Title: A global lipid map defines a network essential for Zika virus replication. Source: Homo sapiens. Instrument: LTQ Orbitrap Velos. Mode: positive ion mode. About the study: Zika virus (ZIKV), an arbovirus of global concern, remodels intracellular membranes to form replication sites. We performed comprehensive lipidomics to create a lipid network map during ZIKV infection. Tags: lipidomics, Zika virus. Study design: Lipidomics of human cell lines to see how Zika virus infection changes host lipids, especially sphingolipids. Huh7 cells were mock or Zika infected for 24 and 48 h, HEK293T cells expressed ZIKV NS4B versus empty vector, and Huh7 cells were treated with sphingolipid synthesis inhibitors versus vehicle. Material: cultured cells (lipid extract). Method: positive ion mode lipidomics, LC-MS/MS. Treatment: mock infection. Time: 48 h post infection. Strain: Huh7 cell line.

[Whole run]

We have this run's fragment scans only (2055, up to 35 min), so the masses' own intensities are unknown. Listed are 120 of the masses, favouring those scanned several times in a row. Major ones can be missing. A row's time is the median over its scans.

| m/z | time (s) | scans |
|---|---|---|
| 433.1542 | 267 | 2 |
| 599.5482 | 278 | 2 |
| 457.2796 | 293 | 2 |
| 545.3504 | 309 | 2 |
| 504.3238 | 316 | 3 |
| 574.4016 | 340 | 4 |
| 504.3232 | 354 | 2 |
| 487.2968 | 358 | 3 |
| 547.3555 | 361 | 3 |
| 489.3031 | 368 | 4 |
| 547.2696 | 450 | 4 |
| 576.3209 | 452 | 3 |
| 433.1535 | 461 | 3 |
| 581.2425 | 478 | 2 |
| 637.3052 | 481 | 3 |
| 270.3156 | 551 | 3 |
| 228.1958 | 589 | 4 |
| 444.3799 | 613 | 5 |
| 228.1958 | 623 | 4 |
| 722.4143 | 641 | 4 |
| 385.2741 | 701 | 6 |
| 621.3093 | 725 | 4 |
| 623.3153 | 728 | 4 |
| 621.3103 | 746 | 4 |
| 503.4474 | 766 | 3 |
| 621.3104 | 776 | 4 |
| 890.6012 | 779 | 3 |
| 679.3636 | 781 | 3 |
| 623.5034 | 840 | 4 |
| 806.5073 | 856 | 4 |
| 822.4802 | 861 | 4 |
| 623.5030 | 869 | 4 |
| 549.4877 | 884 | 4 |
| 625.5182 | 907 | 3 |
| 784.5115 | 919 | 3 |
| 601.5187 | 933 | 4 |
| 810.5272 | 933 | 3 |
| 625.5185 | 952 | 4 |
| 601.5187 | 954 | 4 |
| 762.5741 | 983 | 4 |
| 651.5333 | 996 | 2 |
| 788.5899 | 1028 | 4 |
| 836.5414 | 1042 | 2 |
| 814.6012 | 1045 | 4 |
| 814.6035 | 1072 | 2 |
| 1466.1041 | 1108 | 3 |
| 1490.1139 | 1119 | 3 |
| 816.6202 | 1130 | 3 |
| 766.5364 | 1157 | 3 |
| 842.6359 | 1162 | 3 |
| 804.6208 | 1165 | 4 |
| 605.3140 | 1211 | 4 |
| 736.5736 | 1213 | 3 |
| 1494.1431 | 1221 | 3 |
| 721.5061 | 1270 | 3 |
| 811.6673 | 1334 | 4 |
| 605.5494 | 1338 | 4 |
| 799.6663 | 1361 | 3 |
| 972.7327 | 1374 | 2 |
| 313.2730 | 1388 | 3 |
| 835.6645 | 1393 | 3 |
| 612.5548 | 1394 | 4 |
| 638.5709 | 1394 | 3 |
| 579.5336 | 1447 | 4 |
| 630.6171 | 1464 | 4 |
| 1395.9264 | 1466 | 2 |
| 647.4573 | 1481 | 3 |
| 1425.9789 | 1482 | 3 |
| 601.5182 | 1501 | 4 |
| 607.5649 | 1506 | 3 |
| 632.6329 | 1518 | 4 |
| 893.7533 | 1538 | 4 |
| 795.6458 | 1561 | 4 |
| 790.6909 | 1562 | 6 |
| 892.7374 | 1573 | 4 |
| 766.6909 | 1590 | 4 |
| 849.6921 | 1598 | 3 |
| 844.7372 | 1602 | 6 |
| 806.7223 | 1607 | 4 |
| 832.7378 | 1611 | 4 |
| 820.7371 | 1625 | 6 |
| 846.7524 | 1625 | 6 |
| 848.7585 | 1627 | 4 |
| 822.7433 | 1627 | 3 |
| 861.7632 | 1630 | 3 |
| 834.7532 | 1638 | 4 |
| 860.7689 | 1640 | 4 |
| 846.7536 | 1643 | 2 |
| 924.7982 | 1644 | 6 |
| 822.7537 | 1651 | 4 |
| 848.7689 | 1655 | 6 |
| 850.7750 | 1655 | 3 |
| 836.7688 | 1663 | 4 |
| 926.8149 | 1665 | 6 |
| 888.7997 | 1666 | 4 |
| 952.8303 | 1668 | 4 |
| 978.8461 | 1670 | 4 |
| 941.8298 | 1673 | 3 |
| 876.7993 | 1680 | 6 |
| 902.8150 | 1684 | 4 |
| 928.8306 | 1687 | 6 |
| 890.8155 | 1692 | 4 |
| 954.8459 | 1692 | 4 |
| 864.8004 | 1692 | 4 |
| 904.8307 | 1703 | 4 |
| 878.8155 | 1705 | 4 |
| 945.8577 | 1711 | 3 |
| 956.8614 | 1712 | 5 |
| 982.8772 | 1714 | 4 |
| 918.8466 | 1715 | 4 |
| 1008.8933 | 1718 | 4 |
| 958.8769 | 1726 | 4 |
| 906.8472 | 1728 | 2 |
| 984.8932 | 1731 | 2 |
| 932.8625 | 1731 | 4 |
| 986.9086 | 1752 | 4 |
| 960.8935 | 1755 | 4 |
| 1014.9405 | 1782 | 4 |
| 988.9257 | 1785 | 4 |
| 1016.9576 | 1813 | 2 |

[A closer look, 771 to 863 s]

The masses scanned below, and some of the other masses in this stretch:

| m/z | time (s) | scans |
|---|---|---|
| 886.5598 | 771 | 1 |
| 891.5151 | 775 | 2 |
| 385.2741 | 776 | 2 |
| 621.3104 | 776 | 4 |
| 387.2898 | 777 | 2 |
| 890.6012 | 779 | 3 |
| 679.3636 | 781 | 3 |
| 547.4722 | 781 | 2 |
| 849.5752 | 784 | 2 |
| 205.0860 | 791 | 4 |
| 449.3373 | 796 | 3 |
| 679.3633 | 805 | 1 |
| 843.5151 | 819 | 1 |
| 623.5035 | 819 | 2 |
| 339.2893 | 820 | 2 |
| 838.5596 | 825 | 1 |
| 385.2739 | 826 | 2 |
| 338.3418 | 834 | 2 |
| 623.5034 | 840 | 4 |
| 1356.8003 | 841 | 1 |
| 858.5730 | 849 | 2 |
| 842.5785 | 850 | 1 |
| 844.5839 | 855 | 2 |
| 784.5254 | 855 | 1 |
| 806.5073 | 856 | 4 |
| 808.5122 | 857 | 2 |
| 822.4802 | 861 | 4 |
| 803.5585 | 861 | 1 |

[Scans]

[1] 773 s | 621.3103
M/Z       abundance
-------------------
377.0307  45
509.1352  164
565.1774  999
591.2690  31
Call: Ion formula probably C33H51O7P2+. This scan alone may not settle the call. Much of the strong signal is not assigned to this ion.

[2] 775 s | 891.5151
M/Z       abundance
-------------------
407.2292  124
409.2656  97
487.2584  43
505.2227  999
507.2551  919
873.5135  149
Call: Ion formula probably C50H77NaO10P+. This scan alone may not settle the call.

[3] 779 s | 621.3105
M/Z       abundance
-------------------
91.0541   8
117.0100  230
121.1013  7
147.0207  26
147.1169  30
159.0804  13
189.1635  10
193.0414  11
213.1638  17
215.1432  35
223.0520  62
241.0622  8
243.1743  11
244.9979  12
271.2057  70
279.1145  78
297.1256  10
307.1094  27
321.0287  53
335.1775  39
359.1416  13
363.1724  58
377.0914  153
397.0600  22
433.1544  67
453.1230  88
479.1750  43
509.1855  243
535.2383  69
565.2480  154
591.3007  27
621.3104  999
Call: [M+H]+ of C33H50O7P2; best candidate, uncertain: CC(C)(C)c1ccc(OP2OCC3(CO2)COP(=O)(Oc2ccc(C(C)(C)C)cc2C(C)(C)C)OC3)c(C(C)(C)C)c1.
Chance of each structure for C33H50O7P2 [M+H]+:
  CC(C)(C)c1ccc(OP2OCC3(CO2)COP(=O)(Oc2ccc(C(C)(C)C)cc2C(C)(C)C)OC3)c(C(C)(C)C)c1 0.55
  none of these 0.45
Peak formulas, by exact mass:
  m/z 147.0207 C5H8O3P+
  m/z 147.1169 C11H15+
  m/z 159.0804 C11H11O+
  m/z 189.1635 C14H21+
  m/z 213.1638 C16H21+
  m/z 215.1432 C15H19O+
  m/z 223.0520 C11H12O3P+
  m/z 243.1743 C17H23O+
  m/z 244.9979 C5H11O7P2+
  m/z 271.2057 C19H27O+
  m/z 279.1145 C15H20O3P+
  m/z 297.1256 C15H22O4P+
  m/z 307.1094 C16H20O4P+
  m/z 321.0287 C11H15O7P2+
  m/z 335.1775 C19H28O3P+
  m/z 359.1416 C20H24O4P+
  m/z 363.1724 C20H28O4P+
  m/z 377.0914 C15H23O7P2+
  m/z 397.0600 C17H19O7P2+
  m/z 433.1544 C19H31O7P2+
  m/z 453.1230 C21H27O7P2+
  m/z 479.1750 C24H33O6P2+
  m/z 509.1855 C25H35O7P2+
  m/z 535.2383 C28H41O6P2+ (C5H10O lost)
  m/z 565.2480 C29H43O7P2+ (C4H8 lost)
  m/z 591.3007 C32H49O6P2+ (CH2O lost)
  m/z 621.3104 C33H51O7P2+ precursor

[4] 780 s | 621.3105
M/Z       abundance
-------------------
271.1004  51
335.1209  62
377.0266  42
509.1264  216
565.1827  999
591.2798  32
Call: Composition C33H51O7P2+; not identified further. This scan alone may not settle the call. Much of the strong signal is not assigned to this ion.

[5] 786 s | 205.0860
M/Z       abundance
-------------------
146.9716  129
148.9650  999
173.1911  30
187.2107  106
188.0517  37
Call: Ion formula probably C12H13O3+. This scan alone may not settle the call. Much of the strong signal is not assigned to this ion.

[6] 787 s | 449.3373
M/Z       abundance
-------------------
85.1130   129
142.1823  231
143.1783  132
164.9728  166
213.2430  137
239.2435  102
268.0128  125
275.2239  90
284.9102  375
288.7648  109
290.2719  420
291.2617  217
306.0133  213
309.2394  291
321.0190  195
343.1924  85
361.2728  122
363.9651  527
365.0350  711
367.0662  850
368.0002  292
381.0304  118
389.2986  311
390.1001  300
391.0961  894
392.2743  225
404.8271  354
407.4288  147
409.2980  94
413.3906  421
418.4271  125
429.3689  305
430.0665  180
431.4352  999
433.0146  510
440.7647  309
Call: Ion formula probably C26H45N2O4+. This scan alone may not settle the call. Much of the strong signal is not assigned to this ion.

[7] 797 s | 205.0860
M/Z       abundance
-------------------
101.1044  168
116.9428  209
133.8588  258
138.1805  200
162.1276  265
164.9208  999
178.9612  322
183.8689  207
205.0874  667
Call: Reads as inorganic or metal-containing ion. This scan alone may not settle the call.

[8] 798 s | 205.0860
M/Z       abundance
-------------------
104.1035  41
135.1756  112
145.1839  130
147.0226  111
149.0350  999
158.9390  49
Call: Ion formula probably C12H13O3+. This scan alone may not settle the call. Much of the strong signal is not assigned to this ion.

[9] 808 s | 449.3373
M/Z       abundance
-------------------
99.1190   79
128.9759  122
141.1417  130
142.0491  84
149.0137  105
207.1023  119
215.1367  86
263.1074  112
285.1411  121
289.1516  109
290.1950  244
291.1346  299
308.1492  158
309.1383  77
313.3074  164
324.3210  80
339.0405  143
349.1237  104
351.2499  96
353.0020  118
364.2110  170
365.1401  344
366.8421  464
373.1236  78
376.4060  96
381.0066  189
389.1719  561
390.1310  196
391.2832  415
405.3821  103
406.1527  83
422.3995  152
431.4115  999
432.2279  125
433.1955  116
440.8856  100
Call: Ion formula probably C26H45N2O4+. This scan alone may not settle the call. Much of the strong signal is not assigned to this ion.

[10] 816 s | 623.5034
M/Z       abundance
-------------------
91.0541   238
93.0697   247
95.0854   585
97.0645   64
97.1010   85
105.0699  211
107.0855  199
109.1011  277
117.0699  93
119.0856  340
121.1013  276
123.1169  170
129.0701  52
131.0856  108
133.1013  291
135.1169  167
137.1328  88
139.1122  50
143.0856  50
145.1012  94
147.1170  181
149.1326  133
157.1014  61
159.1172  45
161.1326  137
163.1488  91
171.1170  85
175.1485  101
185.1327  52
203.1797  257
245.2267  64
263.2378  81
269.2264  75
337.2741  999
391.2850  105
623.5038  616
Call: C41H67O4+; most likely C41H68O5 as [M+H-H2O]+. No structure assigned. Likely class: Glycerolipids.
Peak formulas, by exact mass:
  m/z 91.0541 C7H7+
  m/z 93.0697 C7H9+
  m/z 95.0854 C7H11+
  m/z 97.0645 C6H9O+
  m/z 97.1010 C7H13+
  m/z 105.0699 C8H9+
  m/z 107.0855 C8H11+
  m/z 109.1011 C8H13+
  m/z 117.0699 C9H9+
  m/z 119.0856 C9H11+
  m/z 121.1013 C9H13+
  m/z 123.1169 C9H15+
  m/z 129.0701 C10H9+
  m/z 131.0856 C10H11+
  m/z 133.1013 C10H13+
  m/z 135.1169 C10H15+
  m/z 137.1328 C10H17+
  m/z 139.1122 C9H15O+
  m/z 143.0856 C11H11+
  m/z 145.1012 C11H13+
  m/z 147.1170 C11H15+
  m/z 149.1326 C11H17+
  m/z 157.1014 C12H13+
  m/z 159.1172 C12H15+
  m/z 161.1326 C12H17+
  m/z 163.1488 C12H19+
  m/z 171.1170 C13H15+
  m/z 175.1485 C13H19+
  m/z 185.1327 C14H17+
  m/z 203.1797 C15H23+
  m/z 245.2267 C18H29+
  m/z 263.2378 C18H31O+
  m/z 269.2264 C20H29+
  m/z 337.2741 C21H37O3+
  m/z 391.2850 C24H39O4+
  m/z 623.5038 C41H67O4+ precursor

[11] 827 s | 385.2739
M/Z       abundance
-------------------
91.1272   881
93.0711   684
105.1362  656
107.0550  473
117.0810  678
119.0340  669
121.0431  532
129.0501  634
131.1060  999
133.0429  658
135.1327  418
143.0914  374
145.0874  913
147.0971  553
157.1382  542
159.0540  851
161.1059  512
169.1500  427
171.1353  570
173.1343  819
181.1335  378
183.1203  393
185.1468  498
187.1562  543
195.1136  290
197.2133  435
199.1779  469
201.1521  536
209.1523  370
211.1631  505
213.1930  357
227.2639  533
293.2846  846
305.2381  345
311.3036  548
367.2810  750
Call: Composition C25H37O3+; not identified further. This scan alone may not settle the call. Much of the strong signal is not assigned to this ion.

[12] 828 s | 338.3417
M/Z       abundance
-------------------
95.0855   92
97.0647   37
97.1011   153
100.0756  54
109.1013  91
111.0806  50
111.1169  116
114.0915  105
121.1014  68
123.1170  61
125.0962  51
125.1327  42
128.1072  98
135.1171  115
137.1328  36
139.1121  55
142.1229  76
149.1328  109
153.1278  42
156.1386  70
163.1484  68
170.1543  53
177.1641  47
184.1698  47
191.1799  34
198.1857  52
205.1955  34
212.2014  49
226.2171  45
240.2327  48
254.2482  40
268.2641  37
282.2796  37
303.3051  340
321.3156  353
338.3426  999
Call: C22H43NO, seen as [M+H]+: FA 22:1 amide. Compound class: fatty acid amide.
Peak formulas, by exact mass:
  m/z 97.1011 C7H13+
  m/z 109.1013 C8H13+
  m/z 111.1169 C8H15+
  m/z 114.0915 C6H12NO+
  m/z 121.1014 C9H13+
  m/z 123.1170 C9H15+
  m/z 125.1327 C9H17+
  m/z 128.1072 C7H14NO+
  m/z 135.1171 C10H15+
  m/z 137.1328 C10H17+
  m/z 139.1121 C9H15O+
  m/z 142.1229 C8H16NO+
  m/z 149.1328 C11H17+
  m/z 153.1278 C10H17O+
  m/z 156.1386 C9H18NO+
  m/z 163.1484 C12H19+
  m/z 170.1543 C10H20NO+
  m/z 177.1641 C13H21+
  m/z 184.1698 C11H22NO+
  m/z 198.1857 C12H24NO+
  m/z 212.2014 C13H26NO+
  m/z 226.2171 C14H28NO+
  m/z 240.2327 C15H30NO+ (C7H14 lost)
  m/z 254.2482 C16H32NO+ (C6H12 lost)
  m/z 268.2641 C17H34NO+ (C5H10 lost)
  m/z 282.2796 C18H36NO+ (C4H8 lost)
  m/z 303.3051 C22H39+ (H2O + NH3 lost)
  m/z 321.3156 C22H41O+ (NH3 lost)
  m/z 338.3426 C22H44NO+ precursor

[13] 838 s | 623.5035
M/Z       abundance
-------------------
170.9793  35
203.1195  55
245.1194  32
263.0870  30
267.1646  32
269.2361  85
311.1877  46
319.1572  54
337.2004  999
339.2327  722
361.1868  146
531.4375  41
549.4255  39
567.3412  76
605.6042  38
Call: Ion formula probably C41H67O4+. This scan alone may not settle the call. Much of the strong signal is not assigned to this ion.

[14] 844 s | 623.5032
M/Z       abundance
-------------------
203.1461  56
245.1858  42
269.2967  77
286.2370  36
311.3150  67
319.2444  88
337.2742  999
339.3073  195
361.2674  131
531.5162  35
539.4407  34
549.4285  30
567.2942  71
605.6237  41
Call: Ion formula probably C41H67O4+. Likely class: Glycerolipids.
Peak formulas, by exact mass:
  m/z 337.2742 C21H37O3+

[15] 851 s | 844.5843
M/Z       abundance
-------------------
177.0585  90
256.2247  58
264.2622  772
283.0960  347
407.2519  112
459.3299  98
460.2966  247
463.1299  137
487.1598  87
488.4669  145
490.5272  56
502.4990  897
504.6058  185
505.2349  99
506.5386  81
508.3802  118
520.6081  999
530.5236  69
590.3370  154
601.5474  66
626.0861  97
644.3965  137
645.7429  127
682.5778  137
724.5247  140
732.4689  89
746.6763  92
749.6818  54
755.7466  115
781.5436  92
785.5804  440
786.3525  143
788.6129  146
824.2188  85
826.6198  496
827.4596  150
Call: Ion formula probably C49H83NO8P+.

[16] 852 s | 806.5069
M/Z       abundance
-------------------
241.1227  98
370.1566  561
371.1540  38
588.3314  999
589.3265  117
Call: C48H69N3NaO6+; most likely C48H69N3O6 as [M+Na]+. No structure assigned. Likely class: Benzene and substituted derivatives. This scan alone may not settle the call.
Peak formulas, by exact mass:
  m/z 241.1227 C16H17O2+

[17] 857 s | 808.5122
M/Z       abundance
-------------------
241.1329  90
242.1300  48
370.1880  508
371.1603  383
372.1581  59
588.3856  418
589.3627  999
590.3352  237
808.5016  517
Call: Ion formula probably C48H69N3NaO6+. The selected precursor is its M+2 isotope peak.

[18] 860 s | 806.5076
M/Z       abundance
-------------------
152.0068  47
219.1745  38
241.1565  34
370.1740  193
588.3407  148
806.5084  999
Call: Tentatively CC(C)Cc1cc(Cn2c(=O)n(Cc3cc(CC(C)C)c(O)c(C(C)(C)C)c3)c(=O)n(Cc3cc(CC(C)C)c(O)c(C(C)(C)C)c3)c2=O)cc(C(C)(C)C)c1O or a related isomer (C48H69N3O6, [M+Na]+). Likely class: Benzene and substituted derivatives.
Peak formulas, by exact mass:
  m/z 152.0068 C3H3N3NaO3+
  m/z 219.1745 C15H23O+
  m/z 241.1565 C15H22NaO+
  m/z 370.1740 C18H25N3NaO4+
  m/z 806.5084 C48H69N3NaO6+ precursor

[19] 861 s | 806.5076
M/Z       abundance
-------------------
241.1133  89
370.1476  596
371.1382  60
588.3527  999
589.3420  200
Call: C48H69N3NaO6+; most likely C48H69N3O6 as [M+Na]+. No structure assigned. Likely class: Benzene and substituted derivatives. This scan alone may not settle the call.
Peak formulas, by exact mass:
  m/z 370.1476 C27H18N2+•
  m/z 588.3527 C34H49N2NaO5+•
  m/z 589.3420 C37H46N2NaO3+

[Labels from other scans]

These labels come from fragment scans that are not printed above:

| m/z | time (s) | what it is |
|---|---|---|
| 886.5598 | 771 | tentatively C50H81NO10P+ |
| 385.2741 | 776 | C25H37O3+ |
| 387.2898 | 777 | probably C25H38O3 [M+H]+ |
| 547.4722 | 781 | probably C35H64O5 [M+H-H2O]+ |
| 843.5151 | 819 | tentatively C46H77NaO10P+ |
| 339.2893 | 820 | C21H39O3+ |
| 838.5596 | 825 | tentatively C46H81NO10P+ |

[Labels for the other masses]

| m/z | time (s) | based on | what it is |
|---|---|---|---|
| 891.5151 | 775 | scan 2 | tentatively C50H77NaO10P+ |
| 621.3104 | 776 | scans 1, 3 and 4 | tentatively CC(C)(C)c1ccc(OP2OCC3(CO2)COP(=O)(Oc2ccc(C(C)(C)C)cc2C(C)(C)C)OC3)c(C(C)(C)C)c1, C33H50O7P2 [M+H]+, usually a lab contaminant |
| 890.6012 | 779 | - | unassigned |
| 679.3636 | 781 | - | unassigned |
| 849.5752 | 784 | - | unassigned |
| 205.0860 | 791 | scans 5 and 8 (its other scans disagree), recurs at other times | tentatively C12H13O3+ (the spectrum may be mixed) (perhaps background, or a peak's tail) |
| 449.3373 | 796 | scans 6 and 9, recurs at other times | tentatively C26H45N2O4+ (the spectrum may be mixed) (perhaps background, or a peak's tail) |
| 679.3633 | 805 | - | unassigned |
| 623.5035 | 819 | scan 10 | probably C41H68O5 [M+H-H2O]+ |
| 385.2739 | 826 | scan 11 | probably C25H37O3+ (the spectrum may be mixed) |
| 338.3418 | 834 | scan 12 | putatively FA 22:1 amide, C22H43NO [M+H]+, usually a lab contaminant |
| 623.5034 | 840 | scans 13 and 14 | tentatively C41H67O4+ (the spectrum may be mixed) |
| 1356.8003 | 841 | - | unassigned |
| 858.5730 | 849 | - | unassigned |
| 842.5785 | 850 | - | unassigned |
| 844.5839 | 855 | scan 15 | tentatively C49H83NO8P+ |
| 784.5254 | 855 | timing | probably [M+H]+ of the molecule that gives 806.5073 (C48H69N3O6), usually a lab contaminant |
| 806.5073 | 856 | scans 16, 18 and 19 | tentatively CC(C)Cc1cc(Cn2c(=O)n(Cc3cc(CC(C)C)c(O)c(C(C)(C)C)c3)c(=O)n(Cc3cc(CC(C)C)c(O)c(C(C)(C)C)c3)c2=O)cc(C(C)(C)C)c1O or an isomer, C48H69N3O6 [M+Na]+, usually a lab contaminant |
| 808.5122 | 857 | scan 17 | perhaps an isotope peak of C48H69N3NaO6+ |
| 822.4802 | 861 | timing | probably [M+K]+ of the molecule that gives 806.5073 (C48H69N3O6), usually a lab contaminant |
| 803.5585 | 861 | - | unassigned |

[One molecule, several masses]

- At 856 s, 3 masses probably come from one molecule, tentatively CC(C)Cc1cc(Cn2c(=O)n(Cc3cc(CC(C)C)c(O)c(C(C)(C)C)c3)c(=O)n(Cc3cc(CC(C)C)c(O)c(C(C)(C)C)c3)c2=O)cc(C(C)(C)C)c1O or an isomer (C48H69N3O6), usually a lab contaminant: 806.5073 [M+Na]+, 784.5254 [M+H]+ and 822.4802 [M+K]+.